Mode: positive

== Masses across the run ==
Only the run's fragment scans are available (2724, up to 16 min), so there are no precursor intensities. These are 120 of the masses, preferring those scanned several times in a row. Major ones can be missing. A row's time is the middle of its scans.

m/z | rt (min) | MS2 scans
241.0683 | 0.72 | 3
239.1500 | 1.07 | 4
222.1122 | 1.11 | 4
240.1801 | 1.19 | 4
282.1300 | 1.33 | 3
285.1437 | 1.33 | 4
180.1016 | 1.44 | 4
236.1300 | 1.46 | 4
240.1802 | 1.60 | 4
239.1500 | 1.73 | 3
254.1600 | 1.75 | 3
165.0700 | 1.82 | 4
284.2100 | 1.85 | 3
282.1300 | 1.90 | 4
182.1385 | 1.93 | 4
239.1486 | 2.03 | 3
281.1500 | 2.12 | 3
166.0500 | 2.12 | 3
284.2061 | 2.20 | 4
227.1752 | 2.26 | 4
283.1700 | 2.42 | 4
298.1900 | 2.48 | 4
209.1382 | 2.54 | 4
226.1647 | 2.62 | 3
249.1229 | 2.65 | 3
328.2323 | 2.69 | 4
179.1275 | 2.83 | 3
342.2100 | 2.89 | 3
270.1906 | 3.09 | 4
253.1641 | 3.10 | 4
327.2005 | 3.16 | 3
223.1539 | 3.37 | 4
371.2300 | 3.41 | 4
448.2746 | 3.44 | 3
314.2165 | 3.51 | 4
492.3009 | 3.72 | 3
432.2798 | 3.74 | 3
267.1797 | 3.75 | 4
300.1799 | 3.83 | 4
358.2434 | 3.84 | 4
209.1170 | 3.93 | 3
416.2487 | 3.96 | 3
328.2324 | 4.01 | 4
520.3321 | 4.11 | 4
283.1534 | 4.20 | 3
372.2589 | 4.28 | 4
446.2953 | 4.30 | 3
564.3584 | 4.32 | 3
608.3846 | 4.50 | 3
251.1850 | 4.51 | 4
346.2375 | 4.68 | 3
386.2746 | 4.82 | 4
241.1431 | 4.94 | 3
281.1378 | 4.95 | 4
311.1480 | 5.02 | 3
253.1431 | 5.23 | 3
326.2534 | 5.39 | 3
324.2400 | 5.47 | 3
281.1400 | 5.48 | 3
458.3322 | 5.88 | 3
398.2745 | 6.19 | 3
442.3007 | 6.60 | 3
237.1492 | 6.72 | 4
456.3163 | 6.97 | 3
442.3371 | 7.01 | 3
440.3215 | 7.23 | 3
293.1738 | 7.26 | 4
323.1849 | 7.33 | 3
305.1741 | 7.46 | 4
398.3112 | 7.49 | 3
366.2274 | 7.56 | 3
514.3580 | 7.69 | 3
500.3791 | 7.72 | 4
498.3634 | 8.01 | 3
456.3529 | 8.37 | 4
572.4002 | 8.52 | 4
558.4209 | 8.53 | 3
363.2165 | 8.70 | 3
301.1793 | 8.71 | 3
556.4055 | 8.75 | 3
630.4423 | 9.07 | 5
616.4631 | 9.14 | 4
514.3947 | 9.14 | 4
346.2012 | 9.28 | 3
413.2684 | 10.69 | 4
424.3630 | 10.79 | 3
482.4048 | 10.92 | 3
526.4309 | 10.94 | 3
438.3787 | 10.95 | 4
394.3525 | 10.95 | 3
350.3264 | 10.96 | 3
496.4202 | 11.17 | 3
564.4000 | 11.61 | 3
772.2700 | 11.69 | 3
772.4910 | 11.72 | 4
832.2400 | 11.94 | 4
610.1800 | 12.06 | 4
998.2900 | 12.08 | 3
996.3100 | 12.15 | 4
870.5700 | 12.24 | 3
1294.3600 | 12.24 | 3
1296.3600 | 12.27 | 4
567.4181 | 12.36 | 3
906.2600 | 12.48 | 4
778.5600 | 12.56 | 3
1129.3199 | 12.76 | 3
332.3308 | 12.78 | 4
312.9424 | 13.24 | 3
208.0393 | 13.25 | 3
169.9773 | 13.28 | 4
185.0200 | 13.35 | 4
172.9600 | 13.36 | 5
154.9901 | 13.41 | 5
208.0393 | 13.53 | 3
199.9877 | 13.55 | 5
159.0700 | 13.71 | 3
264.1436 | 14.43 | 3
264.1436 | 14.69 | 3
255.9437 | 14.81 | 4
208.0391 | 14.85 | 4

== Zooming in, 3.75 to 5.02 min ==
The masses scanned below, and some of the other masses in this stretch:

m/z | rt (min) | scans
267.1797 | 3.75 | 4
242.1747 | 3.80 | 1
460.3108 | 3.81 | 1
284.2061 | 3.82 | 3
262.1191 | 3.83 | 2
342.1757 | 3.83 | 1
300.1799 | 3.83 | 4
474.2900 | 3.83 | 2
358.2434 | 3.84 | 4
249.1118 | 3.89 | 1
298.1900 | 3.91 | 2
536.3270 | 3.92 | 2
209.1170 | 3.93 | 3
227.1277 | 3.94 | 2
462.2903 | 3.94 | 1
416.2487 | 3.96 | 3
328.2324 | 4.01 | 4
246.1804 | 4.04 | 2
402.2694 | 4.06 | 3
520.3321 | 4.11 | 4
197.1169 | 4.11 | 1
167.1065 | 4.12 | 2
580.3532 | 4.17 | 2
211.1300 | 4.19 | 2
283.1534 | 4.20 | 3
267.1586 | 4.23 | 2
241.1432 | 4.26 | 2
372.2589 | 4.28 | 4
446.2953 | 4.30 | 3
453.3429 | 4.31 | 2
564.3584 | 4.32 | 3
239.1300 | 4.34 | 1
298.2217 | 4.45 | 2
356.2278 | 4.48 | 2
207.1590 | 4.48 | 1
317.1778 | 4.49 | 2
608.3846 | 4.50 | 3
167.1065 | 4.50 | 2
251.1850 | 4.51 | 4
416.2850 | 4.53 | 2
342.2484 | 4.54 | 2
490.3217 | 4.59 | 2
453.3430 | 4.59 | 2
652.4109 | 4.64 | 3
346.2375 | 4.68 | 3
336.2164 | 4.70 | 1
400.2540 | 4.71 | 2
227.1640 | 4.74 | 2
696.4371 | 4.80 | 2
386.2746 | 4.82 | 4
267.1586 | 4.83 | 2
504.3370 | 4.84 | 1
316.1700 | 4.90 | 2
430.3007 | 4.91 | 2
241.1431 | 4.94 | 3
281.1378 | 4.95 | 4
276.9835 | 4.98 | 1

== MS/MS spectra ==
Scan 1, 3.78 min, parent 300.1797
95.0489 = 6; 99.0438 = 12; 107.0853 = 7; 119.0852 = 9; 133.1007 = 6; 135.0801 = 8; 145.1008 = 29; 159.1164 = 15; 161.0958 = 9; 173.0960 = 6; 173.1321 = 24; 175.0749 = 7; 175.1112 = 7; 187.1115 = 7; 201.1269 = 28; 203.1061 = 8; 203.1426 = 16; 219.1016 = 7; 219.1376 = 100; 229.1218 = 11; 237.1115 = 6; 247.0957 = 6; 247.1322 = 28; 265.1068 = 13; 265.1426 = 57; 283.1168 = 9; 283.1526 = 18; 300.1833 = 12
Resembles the [M+NH4]+ spectrum of Ambrosic acid (C=C(C(=O)O)C1CC2(C)C(=O)CCC23OC1CC3C, m/z 282.1700); the precursor differs by +H2O. Ion formula C15H26NO5+. Treat the relationship as a lead only.
Peaks:
- 99.0438 C5H7O2+
- 107.0853 C8H11+ loss of C7H15NO5
- 119.0852 C9H11+ loss of C6H15NO5
- 161.0958 C11H13O+
- 173.0960 C12H13O+
- 173.1321 C13H17+
- 175.1112 C12H15O+
- 187.1115 C13H15O+
- 201.1269 C14H17O+
- 203.1426 C14H19O+
- 219.1376 C14H19O2+
- 229.1218 C15H17O2+
- 247.1322 C15H19O3+ loss of 2 H2O + NH3
- 265.1426 C15H21O4+ loss of H2O + NH3
- 283.1526 C15H23O5+ loss of NH3
- 300.1833 precursor

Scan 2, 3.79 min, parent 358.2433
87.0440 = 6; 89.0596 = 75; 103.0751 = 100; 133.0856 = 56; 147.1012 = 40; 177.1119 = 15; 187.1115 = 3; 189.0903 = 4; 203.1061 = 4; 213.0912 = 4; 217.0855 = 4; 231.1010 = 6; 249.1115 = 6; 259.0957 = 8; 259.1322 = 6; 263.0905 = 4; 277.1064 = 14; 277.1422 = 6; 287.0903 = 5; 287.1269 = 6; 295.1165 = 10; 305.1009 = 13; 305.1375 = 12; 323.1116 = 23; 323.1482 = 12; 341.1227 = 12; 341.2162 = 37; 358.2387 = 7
Tentatively COCCOCCOCCOCCOCCOCCOCCO or a related isomer (C15H32O8, [M+NH4]+). (p = 0.51). Class: Organooxygen compounds.
Peaks:
- 87.0440 C4H7O2+
- 89.0596 C4H9O2+
- 103.0751 C5H11O2+
- 147.1012 C7H15O3+
- 177.1119 C8H17O4+
- 189.0903 C12H13O2+
- 341.2162 C15H33O8+ loss of NH3
- 358.2387 precursor
Ranked candidates for C15H32O8 [M+NH4]+:
- 0.40 COCCOCCOCCOCCOCCOCCOCCO
- 0.60 none of these

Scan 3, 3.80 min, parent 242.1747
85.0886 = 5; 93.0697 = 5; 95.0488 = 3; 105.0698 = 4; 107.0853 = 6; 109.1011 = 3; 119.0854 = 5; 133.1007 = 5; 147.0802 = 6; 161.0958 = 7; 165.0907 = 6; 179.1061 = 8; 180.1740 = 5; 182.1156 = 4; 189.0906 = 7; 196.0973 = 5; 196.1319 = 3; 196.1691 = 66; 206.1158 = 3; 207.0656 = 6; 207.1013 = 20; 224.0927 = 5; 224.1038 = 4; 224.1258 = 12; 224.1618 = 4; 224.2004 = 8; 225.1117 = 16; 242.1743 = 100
Likely formula C13H23NO3 ([M+H]+, ion C13H24NO3+). (p = 0.82).
Peaks:
- 93.0697 C7H9+ loss of C6H15NO3
- 95.0488 C6H7O+ loss of C7H17NO2
- 105.0698 C8H9+
- 107.0853 C8H11+ loss of C5H13NO3
- 109.1011 C8H13+ loss of C5H11NO3
- 119.0854 C9H11+
- 147.0802 C10H11O+
- 161.0958 C11H13O+
- 165.0907 C10H13O2+
- 179.1061 C11H15O2+
- 180.1740 C12H22N+ loss of CH2O3
- 196.1319 C11H18NO2+ loss of C2H6O
- 196.1691 C12H22NO+ loss of CH2O2
- 242.1743 precursor

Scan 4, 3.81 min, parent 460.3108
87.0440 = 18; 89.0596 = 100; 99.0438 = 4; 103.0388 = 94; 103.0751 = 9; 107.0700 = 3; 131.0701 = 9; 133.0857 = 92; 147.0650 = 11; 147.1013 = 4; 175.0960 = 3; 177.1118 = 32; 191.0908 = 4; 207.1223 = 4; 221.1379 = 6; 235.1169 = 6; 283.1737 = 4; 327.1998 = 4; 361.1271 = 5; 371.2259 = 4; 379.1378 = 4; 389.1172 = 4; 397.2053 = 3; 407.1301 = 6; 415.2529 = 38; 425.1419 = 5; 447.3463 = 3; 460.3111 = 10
Tentatively OCCOCCOCCOCCOCCCCOCCOCCOCCOCCO or a related isomer (C20H42O10, [M+NH4]+). (p = 0.50). Class: Organooxygen compounds.
Peaks:
- 87.0440 C4H7O2+
- 89.0596 C4H9O2+
- 103.0388 C4H7O3+
- 103.0751 C5H11O2+
- 131.0701 C6H11O3+
- 147.0650 C6H11O4+
- 147.1013 C7H15O3+
- 177.1118 C8H17O4+
- 191.0908 C8H15O5+
- 221.1379 C10H21O5+
- 235.1169 C10H19O6+
- 283.1737 C12H27O7+ loss of C8H19NO3
- 415.2529 C18H39O10+ loss of C2H7N
- 460.3111 precursor

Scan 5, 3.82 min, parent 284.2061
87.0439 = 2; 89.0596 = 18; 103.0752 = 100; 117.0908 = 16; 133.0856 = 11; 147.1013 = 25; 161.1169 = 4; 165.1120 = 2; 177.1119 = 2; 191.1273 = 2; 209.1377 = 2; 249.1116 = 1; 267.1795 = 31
Likely formula C12H26O6 ([M+NH4]+, ion C12H30NO6+). (p = 0.92). Class: Organooxygen compounds.
Peaks:
- 89.0596 C4H9O2+
- 103.0752 C5H11O2+
- 117.0908 C6H13O2+
- 147.1013 C7H15O3+
- 267.1795 C12H27O6+ loss of NH3
Ranked candidates for C12H26O6 [M+NH4]+:
- 0.05 CC(CO)OCC(C)OCCOCCOCCO (in silico)
- 0.05 CC(O)COC(C)COCCOCCOCCO (in silico)
- 0.03 COCCOCCOCCOCCOC(C)CO
- 0.87 none of these

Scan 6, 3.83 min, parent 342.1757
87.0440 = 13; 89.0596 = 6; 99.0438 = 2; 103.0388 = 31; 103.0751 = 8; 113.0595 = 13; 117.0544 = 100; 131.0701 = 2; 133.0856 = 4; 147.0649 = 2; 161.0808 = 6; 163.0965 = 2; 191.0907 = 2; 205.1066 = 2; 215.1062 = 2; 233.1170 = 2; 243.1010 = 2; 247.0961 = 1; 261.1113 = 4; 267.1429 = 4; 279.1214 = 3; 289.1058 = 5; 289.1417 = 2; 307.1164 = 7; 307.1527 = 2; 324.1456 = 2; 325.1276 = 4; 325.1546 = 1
Tentatively COC(=O)COCCOCCOCCOCCOCC(=O)O or a related isomer (C13H24O9, [M+NH4]+). (p = 0.50). Class: Carboxylic acids and derivatives.
Peaks:
- 87.0440 C4H7O2+
- 89.0596 C4H9O2+
- 103.0388 C4H7O3+
- 103.0751 C5H11O2+
- 113.0595 C6H9O2+
- 117.0544 C5H9O3+
- 161.0808 C7H13O4+ loss of C6H15NO5
- 267.1429 C11H23O7+ loss of C2H5NO2
Ranked candidates for C13H24O9 [M+NH4]+:
- 0.24 COC(=O)COCCOCCOCCOCCOCC(=O)O
- 0.76 none of these

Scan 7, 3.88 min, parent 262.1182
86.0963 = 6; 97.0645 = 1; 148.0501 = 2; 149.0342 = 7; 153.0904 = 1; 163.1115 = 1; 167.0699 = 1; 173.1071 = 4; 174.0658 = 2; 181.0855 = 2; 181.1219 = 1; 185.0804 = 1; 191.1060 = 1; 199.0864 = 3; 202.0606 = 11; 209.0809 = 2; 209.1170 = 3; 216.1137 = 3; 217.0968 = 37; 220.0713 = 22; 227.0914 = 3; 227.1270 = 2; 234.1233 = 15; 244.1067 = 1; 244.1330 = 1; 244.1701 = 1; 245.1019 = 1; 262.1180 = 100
[M+H]+, C13H15N3O3, OC(=O)c1cccnc1C1=NC(C)(C(C)C)C(=O)N1, Imazapyr [level 2].
Peaks:
- 86.0963 C5H12N+ loss of C8H4N2O3
- 97.0645 C6H9O+ loss of C7H7N3O2
- 148.0501 C7H6N3O+ loss of C6H10O2
- 149.0342 C7H5N2O2+ loss of C6H11NO
- 173.1071 C11H13N2+ loss of C2H3NO3
- 174.0658 C9H8N3O+ loss of C4H8O2
- 199.0864 C12H11N2O+ loss of CH5NO2
- 202.0606 C10H8N3O2+ loss of C3H8O
- 216.1137 C12H14N3O+ loss of CH2O2
- 217.0968 C12H13N2O2+ loss of CH3NO
- 220.0713 C10H10N3O3+ loss of C3H6
- 234.1233 C12H16N3O2+ loss of CO
- 244.1067 C13H14N3O2+ loss of H2O
- 262.1180 precursor

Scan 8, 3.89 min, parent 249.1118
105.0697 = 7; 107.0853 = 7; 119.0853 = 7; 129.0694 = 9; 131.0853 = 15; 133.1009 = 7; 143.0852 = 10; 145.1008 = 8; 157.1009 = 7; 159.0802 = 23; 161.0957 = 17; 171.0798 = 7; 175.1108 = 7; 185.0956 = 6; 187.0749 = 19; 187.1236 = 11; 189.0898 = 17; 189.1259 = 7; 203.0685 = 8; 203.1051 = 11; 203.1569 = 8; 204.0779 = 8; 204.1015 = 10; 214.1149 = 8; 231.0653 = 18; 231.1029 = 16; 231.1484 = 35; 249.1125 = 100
The ion is C14H17O4+. (p = 0.99).
Peaks:
- 105.0697 C8H9+ loss of C6H8O4
- 107.0853 C8H11+ loss of C6H6O4
- 119.0853 C9H11+ loss of C5H6O4
- 129.0694 C10H9+ loss of C4H8O4
- 131.0853 C10H11+ loss of C4H6O4
- 143.0852 C11H11+ loss of C3H6O4
- 157.1009 C12H13+ loss of C2H4O4
- 159.0802 C11H11O+ loss of C3H6O3
- 161.0957 C11H13O+ loss of C3H4O3
- 171.0798 C12H11O+ loss of C2H6O3
- 175.1108 C12H15O+ loss of C2H2O3
- 185.0956 C13H13O+ loss of CH2O2 + H2O
- 187.0749 C12H11O2+ loss of C2H6O2
- 189.0898 C12H13O2+ loss of C2H4O2
- 204.0779 C12H12O3+•
- 249.1125 precursor
Ranked candidates:
- 0.06 C=C1C(=O)OC2CC(C)C3C=CC(=O)C3(O)CC12 as [M+H]+
- 0.04 C=C1C(=O)OC2CC(C)C3C(=O)OC(O)C3(C)CC12 as [M+H-H2O]+
- 0.03 C=C1C(=O)OC2CC(C)C(C(=O)C(C)=O)=CCC12 as [M+H]+ (in silico)
- 0.87 none of these

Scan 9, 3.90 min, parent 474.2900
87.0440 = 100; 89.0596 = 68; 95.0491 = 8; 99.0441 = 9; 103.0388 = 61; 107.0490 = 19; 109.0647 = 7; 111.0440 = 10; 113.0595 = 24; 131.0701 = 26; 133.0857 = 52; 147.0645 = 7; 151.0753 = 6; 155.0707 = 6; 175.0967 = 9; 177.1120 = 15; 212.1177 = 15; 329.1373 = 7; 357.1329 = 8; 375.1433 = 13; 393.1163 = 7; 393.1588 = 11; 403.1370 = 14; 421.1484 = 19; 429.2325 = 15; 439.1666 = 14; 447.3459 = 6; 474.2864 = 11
Likely formula C20H40O11 ([M+NH4]+, ion C20H44NO11+). This scan alone may not settle the call. (p = 0.84).
Peaks:
- 87.0440 C4H7O2+
- 89.0596 C4H9O2+
- 95.0491 C6H7O+
- 99.0441 C5H7O2+
- 103.0388 C4H7O3+
- 107.0490 C7H7O+
- 109.0647 C7H9O+
- 111.0440 C6H7O2+
- 113.0595 C6H9O2+
- 131.0701 C6H11O3+
- 147.0645 C6H11O4+
- 151.0753 C9H11O2+
- 155.0707 C8H11O3+
- 175.0967 C8H15O4+
- 177.1120 C8H17O4+
- 429.2325 C18H37O11+ loss of C2H7N
- 474.2864 precursor

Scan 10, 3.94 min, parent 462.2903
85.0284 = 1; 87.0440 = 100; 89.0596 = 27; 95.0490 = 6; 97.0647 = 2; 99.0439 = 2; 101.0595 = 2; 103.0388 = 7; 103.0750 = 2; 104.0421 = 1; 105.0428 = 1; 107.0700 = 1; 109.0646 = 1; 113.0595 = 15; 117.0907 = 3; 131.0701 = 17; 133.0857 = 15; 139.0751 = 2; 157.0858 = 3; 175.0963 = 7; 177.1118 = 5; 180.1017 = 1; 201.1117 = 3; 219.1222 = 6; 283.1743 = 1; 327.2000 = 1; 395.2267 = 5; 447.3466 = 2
Likely formula C19H40O11 ([M+NH4]+, ion C19H44NO11+). (p = 0.75). Class: Organooxygen compounds.
Peaks:
- 87.0440 C4H7O2+
- 89.0596 C4H9O2+
- 95.0490 C6H7O+
- 103.0388 C4H7O3+
- 113.0595 C6H9O2+
- 131.0701 C6H11O3+
- 175.0963 C8H15O4+
- 177.1118 C8H17O4+
- 219.1222 C10H19O5+
- 395.2267 C18H35O9+
Ranked candidates for C19H40O11 [M+NH4]+:
- 0.18 COC(O)COCCOCCOCCOCCOCCOCCOCCOCCO
- 0.05 OCCOCCOCCOCCOCCOCCOCCOCCOCCOCO
- 0.77 none of these

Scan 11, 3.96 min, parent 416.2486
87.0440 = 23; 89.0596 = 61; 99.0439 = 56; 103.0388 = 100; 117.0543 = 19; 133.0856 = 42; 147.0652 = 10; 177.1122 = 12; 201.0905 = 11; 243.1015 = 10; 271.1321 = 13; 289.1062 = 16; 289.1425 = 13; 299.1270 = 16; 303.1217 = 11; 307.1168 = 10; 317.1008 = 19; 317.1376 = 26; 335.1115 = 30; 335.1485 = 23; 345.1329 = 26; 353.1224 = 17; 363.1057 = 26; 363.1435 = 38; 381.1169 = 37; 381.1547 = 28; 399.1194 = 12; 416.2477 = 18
The ion is C17H38NO10+. This scan alone may not settle the call.

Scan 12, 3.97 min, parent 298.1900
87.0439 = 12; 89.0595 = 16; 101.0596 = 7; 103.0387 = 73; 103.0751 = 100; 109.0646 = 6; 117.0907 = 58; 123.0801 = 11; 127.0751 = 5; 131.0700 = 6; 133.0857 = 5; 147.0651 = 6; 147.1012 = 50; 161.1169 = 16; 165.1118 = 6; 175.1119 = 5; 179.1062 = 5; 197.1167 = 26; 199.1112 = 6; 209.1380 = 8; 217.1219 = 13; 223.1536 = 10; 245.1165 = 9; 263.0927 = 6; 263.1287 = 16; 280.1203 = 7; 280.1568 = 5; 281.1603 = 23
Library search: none. No confident formula. Fragments with one fitting formula: 161.1169 C8H17O3+, 147.1012 C7H15O3+, 123.0801 C8H11O+, 117.0907 C6H13O2+, 109.0646 C7H9O+, 103.0751 C5H11O2+, 89.0595 C4H9O2+, 87.0439 C4H7O2+. Possible markers: 89.0595 (polyethylene glycol unit).

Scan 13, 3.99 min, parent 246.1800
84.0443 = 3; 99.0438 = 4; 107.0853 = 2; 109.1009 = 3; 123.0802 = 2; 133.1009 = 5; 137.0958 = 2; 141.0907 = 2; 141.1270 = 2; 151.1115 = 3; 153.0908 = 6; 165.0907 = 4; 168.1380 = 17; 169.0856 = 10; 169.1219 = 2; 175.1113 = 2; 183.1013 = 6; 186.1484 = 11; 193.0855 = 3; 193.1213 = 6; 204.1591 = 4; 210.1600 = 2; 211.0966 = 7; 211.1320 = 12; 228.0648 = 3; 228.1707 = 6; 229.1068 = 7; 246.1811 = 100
Best ion formula, uncertain: C11H24N3O3+. This scan alone may not settle the call. (p = 0.64).
Peaks:
- 84.0443 C4H6NO+ loss of C7H18N2O2
- 99.0438 C5H7O2+ loss of C6H17N3O
- 107.0853 C8H11+
- 109.1009 C8H13+ loss of C3H11N3O3
- 123.0802 C8H11O+
- 137.0958 C9H13O+
- 141.0907 C8H13O2+ loss of C3H11N3O
- 141.1270 C9H17O+ loss of C2H7N3O2
- 151.1115 C10H15O+
- 153.0908 C9H13O2+
- 168.1380 C10H18NO+ loss of CH6N2O2
- 169.1219 C10H17O2+ loss of CH7N3O
- 186.1484 C10H20NO2+ loss of CH4N2O
- 204.1591 C10H22NO3+ loss of CH2N2
- 210.1600 C11H20N3O+ loss of 2 H2O
- 228.1707 C11H22N3O2+ loss of H2O
- 246.1811 precursor

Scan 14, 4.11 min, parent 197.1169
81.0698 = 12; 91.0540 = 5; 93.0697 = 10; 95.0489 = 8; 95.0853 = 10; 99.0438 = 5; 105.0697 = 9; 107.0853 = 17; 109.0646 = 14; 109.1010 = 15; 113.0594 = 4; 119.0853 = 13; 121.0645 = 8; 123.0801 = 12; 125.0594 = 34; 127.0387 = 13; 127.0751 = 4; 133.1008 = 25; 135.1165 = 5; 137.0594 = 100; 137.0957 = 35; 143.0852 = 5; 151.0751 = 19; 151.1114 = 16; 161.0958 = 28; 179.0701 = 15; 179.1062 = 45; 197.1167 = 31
Tentatively Loliolide, CC1(C)CC(O)CC2(C)OC(=O)C=C12 (C11H16O3, [M+H]+). (p = 0.61).
Peaks:
- 81.0698 C6H9+ loss of C5H8O3
- 91.0540 C7H7+ loss of C4H10O3
- 93.0697 C7H9+ loss of C4H8O3
- 95.0489 C6H7O+ loss of C5H10O2
- 95.0853 C7H11+ loss of C4H6O3
- 99.0438 C5H7O2+ loss of C6H10O
- 105.0697 C8H9+ loss of C3H8O3
- 107.0853 C8H11+ loss of C3H6O3
- 109.0646 C7H9O+ loss of C4H8O2
- 109.1010 C8H13+ loss of C3H4O3
- 113.0594 C6H9O2+ loss of C5H8O
- 119.0853 C9H11+ loss of C2H6O3
- 121.0645 C8H9O+ loss of C3H8O2
- 123.0801 C8H11O+ loss of C3H6O2
- 125.0594 C7H9O2+ loss of C4H8O
- 127.0387 C6H7O3+ loss of C5H10
- 127.0751 C7H11O2+ loss of C4H6O
- 135.1165 C10H15+ loss of CH2O3
- 137.0594 C8H9O2+ loss of C3H8O
- 137.0957 C9H13O+ loss of C2H4O2
- 143.0852 C11H11+ loss of 3 H2O
- 151.0751 C9H11O2+ loss of C2H6O
- 151.1114 C10H15O+ loss of CH2O2
- 161.0958 C11H13O+ loss of 2 H2O
- 179.1062 C11H15O2+ loss of H2O
- 197.1167 precursor
Ranked candidates for C11H16O3 [M+H]+:
- 0.61 Loliolide, CC1(C)CC(O)CC2(C)OC(=O)C=C12
- 0.39 none of these

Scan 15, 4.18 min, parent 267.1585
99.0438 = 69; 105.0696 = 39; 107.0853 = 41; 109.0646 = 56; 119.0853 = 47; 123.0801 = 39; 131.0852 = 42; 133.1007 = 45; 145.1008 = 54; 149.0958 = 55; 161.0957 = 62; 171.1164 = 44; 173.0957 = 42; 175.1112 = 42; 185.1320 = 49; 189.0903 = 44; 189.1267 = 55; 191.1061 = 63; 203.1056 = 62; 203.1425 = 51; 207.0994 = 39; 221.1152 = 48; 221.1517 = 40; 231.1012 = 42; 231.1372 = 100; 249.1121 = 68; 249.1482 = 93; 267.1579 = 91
The ion is C15H23O4+. This scan alone may not settle the call. (p = 0.96).
Peaks:
- 99.0438 C5H7O2+ loss of C10H16O2
- 105.0696 C8H9+ loss of C7H14O4
- 107.0853 C8H11+ loss of C7H12O4
- 109.0646 C7H9O+ loss of C8H14O3
- 119.0853 C9H11+ loss of C6H12O4
- 123.0801 C8H11O+ loss of C7H12O3
- 131.0852 C10H11+ loss of C5H12O4
- 149.0958 C10H13O+ loss of C5H10O3
- 161.0957 C11H13O+ loss of C4H10O3
- 171.1164 C13H15+
- 173.0957 C12H13O+
- 175.1112 C12H15O+ loss of C3H8O3
- 185.1320 C14H17+
- 189.0903 C12H13O2+
- 189.1267 C13H17O+ loss of C2H6O3
- 191.1061 C12H15O2+ loss of C3H8O2
- 203.1056 C13H15O2+
- 203.1425 C14H19O+ loss of CH2O2 + H2O
- 231.1372 C15H19O2+ loss of 2 H2O
- 249.1482 C15H21O3+ loss of H2O
- 267.1579 precursor

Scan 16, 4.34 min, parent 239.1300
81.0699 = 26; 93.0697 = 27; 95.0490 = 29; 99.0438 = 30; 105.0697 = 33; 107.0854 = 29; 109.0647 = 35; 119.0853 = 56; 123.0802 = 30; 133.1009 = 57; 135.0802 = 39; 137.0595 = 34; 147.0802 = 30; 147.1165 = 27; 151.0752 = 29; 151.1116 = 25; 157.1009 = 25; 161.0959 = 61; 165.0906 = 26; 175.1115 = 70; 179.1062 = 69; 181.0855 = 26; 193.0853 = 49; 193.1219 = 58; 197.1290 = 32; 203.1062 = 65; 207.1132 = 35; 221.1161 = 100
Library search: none. No confident formula. Fragments with one fitting formula: 119.0853 C9H11+, 107.0854 C8H11+, 105.0697 C8H9+, 93.0697 C7H9+, 81.0699 C6H9+.

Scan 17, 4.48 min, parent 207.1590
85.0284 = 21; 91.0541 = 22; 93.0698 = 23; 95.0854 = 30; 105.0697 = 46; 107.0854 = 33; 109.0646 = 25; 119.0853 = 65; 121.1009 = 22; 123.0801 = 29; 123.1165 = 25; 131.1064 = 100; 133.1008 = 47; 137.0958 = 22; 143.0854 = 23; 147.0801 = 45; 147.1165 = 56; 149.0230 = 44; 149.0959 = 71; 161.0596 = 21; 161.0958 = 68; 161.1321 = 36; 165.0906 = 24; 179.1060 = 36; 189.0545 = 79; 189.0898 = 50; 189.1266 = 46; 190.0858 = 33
Likely formula C10H22O4 ([M+H]+, ion C10H23O4+).

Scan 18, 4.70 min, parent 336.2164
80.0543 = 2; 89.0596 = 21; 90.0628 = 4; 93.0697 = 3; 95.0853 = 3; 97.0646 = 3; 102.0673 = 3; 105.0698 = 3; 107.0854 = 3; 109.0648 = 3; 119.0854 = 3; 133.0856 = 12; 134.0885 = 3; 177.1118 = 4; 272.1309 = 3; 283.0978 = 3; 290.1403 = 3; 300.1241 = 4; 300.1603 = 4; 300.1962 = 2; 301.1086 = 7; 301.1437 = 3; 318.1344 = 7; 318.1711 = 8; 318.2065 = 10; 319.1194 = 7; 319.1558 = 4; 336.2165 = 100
Likely formula C19H29NO4 ([M+H]+, ion C19H30NO4+). (p = 0.80).
Peaks:
- 93.0697 C7H9+
- 95.0853 C7H11+
- 97.0646 C6H9O+
- 105.0698 C8H9+
- 107.0854 C8H11+
- 109.0648 C7H9O+
- 119.0854 C9H11+
- 300.1962 C19H26NO2+ loss of 2 H2O
- 318.2065 C19H28NO3+ loss of H2O
- 336.2165 precursor

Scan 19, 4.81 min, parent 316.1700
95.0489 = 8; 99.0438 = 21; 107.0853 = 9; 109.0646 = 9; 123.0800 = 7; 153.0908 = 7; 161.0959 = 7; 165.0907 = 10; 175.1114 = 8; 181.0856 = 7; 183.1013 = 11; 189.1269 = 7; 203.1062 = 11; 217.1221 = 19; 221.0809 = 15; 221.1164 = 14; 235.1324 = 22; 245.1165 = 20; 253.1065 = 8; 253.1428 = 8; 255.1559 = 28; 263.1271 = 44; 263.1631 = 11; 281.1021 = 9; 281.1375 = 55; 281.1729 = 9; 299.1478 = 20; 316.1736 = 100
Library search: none. No confident formula. Fragments with one fitting formula: 153.0908 C9H13O2+, 123.0800 C8H11O+, 109.0646 C7H9O+, 107.0853 C8H11+, 99.0438 C5H7O2+, 95.0489 C6H7O+.

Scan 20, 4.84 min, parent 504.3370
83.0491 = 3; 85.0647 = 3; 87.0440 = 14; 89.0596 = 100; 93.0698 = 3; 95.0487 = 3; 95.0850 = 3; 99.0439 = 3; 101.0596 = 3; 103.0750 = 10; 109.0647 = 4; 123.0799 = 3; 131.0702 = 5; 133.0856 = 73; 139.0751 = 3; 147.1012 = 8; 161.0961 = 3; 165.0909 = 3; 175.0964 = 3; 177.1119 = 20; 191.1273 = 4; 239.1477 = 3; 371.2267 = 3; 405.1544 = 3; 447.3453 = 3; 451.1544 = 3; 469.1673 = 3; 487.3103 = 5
Tentatively CCOCCOCCOCCOCCOCCOCCOCCOCCOCCOCCO (C22H46O11, [M+NH4]+). (p = 0.57). Class: Organooxygen compounds. This scan alone may not settle the call.
Peaks:
- 87.0440 C4H7O2+
- 89.0596 C4H9O2+
- 103.0750 C5H11O2+
- 109.0647 C7H9O+
- 131.0702 C6H11O3+
- 147.1012 C7H15O3+
- 177.1119 C8H17O4+
- 487.3103 C22H47O11+ loss of NH3
Ranked candidates for C22H46O11 [M+NH4]+:
- 0.57 CCOCCOCCOCCOCCOCCOCCOCCOCCOCCOCCO
- 0.03 OCCOCCOCCOCCOCCCCOCCOCCOCCOCCOCCO
- 0.40 none of these

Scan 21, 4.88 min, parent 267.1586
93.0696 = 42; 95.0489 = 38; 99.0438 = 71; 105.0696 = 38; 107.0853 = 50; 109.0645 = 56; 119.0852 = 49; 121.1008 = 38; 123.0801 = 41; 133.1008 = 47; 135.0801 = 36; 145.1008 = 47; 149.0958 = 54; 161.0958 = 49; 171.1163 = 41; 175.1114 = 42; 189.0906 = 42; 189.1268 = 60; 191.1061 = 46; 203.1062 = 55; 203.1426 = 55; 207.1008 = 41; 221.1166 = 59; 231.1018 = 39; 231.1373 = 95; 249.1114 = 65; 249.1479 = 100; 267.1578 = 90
The ion is C15H23O4+. This scan alone may not settle the call. (p = 0.97).
Peaks:
- 93.0696 C7H9+ loss of C8H14O4
- 95.0489 C6H7O+ loss of C9H16O3
- 99.0438 C5H7O2+ loss of C10H16O2
- 105.0696 C8H9+ loss of C7H14O4
- 107.0853 C8H11+ loss of C7H12O4
- 109.0645 C7H9O+ loss of C8H14O3
- 119.0852 C9H11+ loss of C6H12O4
- 123.0801 C8H11O+ loss of C7H12O3
- 135.0801 C9H11O+ loss of C6H12O3
- 149.0958 C10H13O+ loss of C5H10O3
- 161.0958 C11H13O+ loss of C4H10O3
- 171.1163 C13H15+
- 175.1114 C12H15O+ loss of C3H8O3
- 189.0906 C12H13O2+
- 189.1268 C13H17O+ loss of C2H6O3
- 191.1061 C12H15O2+ loss of C3H8O2
- 203.1062 C13H15O2+
- 203.1426 C14H19O+ loss of CH2O2 + H2O
- 207.1008 C12H15O3+ loss of C3H8O
- 221.1166 C13H17O3+ loss of C2H6O
- 231.1373 C15H19O2+ loss of 2 H2O
- 249.1479 C15H21O3+ loss of H2O
- 267.1578 precursor

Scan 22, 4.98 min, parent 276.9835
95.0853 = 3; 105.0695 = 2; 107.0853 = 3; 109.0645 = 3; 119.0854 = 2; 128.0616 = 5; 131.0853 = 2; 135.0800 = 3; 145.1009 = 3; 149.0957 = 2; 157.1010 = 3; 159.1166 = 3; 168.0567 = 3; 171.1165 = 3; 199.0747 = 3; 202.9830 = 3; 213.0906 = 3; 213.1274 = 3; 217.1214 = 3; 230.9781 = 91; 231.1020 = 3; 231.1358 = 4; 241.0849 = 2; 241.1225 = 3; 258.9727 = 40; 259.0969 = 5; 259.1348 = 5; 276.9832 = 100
Reads as inorganic or metal-containing ion. (p = 0.80)

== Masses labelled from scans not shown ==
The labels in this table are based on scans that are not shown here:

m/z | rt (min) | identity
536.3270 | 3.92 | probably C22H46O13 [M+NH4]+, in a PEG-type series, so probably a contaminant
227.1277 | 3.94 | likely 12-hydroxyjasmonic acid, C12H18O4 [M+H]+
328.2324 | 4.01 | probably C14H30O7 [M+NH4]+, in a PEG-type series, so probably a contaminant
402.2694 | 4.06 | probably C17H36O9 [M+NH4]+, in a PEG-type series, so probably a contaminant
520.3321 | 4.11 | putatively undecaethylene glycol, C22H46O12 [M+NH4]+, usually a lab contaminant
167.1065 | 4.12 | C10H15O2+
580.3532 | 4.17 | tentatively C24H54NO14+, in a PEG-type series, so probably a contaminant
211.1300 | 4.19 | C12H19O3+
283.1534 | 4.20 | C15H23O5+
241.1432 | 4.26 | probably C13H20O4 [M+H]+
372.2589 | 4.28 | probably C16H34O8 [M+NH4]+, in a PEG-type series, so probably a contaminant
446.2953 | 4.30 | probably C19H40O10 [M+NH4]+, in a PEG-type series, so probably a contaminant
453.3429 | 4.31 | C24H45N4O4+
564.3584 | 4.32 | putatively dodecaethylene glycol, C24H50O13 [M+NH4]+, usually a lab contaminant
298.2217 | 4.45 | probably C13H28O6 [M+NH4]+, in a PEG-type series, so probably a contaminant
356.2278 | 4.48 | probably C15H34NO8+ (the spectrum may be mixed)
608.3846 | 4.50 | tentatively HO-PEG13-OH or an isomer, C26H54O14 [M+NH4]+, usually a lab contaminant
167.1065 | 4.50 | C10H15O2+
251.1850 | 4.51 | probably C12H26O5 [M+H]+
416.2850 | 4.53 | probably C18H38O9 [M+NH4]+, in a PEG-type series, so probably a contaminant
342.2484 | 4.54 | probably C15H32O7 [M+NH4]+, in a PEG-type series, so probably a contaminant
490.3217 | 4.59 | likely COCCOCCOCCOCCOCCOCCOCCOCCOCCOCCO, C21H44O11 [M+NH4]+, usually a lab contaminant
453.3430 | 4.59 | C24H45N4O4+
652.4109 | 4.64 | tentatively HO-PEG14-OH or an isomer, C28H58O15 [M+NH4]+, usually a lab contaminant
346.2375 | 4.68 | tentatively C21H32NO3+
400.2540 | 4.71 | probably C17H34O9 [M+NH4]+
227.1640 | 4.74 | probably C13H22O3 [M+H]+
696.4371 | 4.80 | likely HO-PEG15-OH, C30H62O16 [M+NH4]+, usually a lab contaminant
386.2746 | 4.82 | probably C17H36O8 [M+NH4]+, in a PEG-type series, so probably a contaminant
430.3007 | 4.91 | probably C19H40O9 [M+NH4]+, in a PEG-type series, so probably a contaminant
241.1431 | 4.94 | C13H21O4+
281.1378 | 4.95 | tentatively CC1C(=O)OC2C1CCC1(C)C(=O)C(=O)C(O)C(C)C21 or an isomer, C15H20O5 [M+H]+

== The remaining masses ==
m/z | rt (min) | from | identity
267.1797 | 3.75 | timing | probably [M+H]+ of the molecule that gives 284.2061 (C12H26O6), in a PEG-type series, so probably a contaminant
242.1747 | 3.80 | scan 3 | probably C13H23NO3 [M+H]+
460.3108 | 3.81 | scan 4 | tentatively OCCOCCOCCOCCOCCCCOCCOCCOCCOCCO or an isomer, C20H42O10 [M+NH4]+, usually a lab contaminant
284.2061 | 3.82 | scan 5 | probably C12H26O6 [M+NH4]+, in a PEG-type series, so probably a contaminant
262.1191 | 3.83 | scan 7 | putatively Imazapyr, C13H15N3O3 [M+H]+
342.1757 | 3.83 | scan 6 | tentatively COC(=O)COCCOCCOCCOCCOCC(=O)O or an isomer, C13H24O9 [M+NH4]+, usually a lab contaminant
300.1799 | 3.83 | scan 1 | C15H26NO5+
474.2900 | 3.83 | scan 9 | probably C20H40O11 [M+NH4]+
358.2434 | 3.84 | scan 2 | tentatively COCCOCCOCCOCCOCCOCCOCCO or an isomer, C15H32O8 [M+NH4]+, usually a lab contaminant
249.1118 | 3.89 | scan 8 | C14H17O4+
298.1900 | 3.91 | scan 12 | unlabelled
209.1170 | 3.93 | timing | probably [M+H-H2O]+ of the molecule that gives 227.1277 (likely 12-hydroxyjasmonic acid)
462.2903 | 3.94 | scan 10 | probably C19H40O11 [M+NH4]+
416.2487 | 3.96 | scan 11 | probably C17H38NO10+
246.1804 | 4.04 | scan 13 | tentatively C11H24N3O3+
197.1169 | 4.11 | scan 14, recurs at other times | tentatively Loliolide, C11H16O3 [M+H]+ (perhaps background, or a peak's tail)
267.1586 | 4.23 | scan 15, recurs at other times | probably C15H23O4+ (perhaps background, or a peak's tail)
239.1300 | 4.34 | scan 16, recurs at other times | unlabelled (perhaps background, or a peak's tail)
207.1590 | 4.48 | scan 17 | probably C10H22O4 [M+H]+
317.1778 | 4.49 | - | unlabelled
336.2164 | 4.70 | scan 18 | probably C19H29NO4 [M+H]+
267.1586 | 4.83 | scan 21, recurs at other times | probably C15H23O4+ (perhaps background, or a peak's tail)
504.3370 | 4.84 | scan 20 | tentatively CCOCCOCCOCCOCCOCCOCCOCCOCCOCCOCCO, C22H46O11 [M+NH4]+, usually a lab contaminant
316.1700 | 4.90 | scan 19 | unlabelled
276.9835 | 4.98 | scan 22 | probably an inorganic or metal-containing ion

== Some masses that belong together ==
- At 3.82 min, 2 masses probably come from one molecule, C12H26O6, in a PEG-type series, so probably a contaminant: 284.2061 [M+NH4]+ and 267.1797 [M+H]+.
- At 3.94 min, 2 masses probably come from one molecule, likely 12-hydroxyjasmonic acid (C12H18O4): 227.1277 [M+H]+ and 209.1170 [M+H-H2O]+.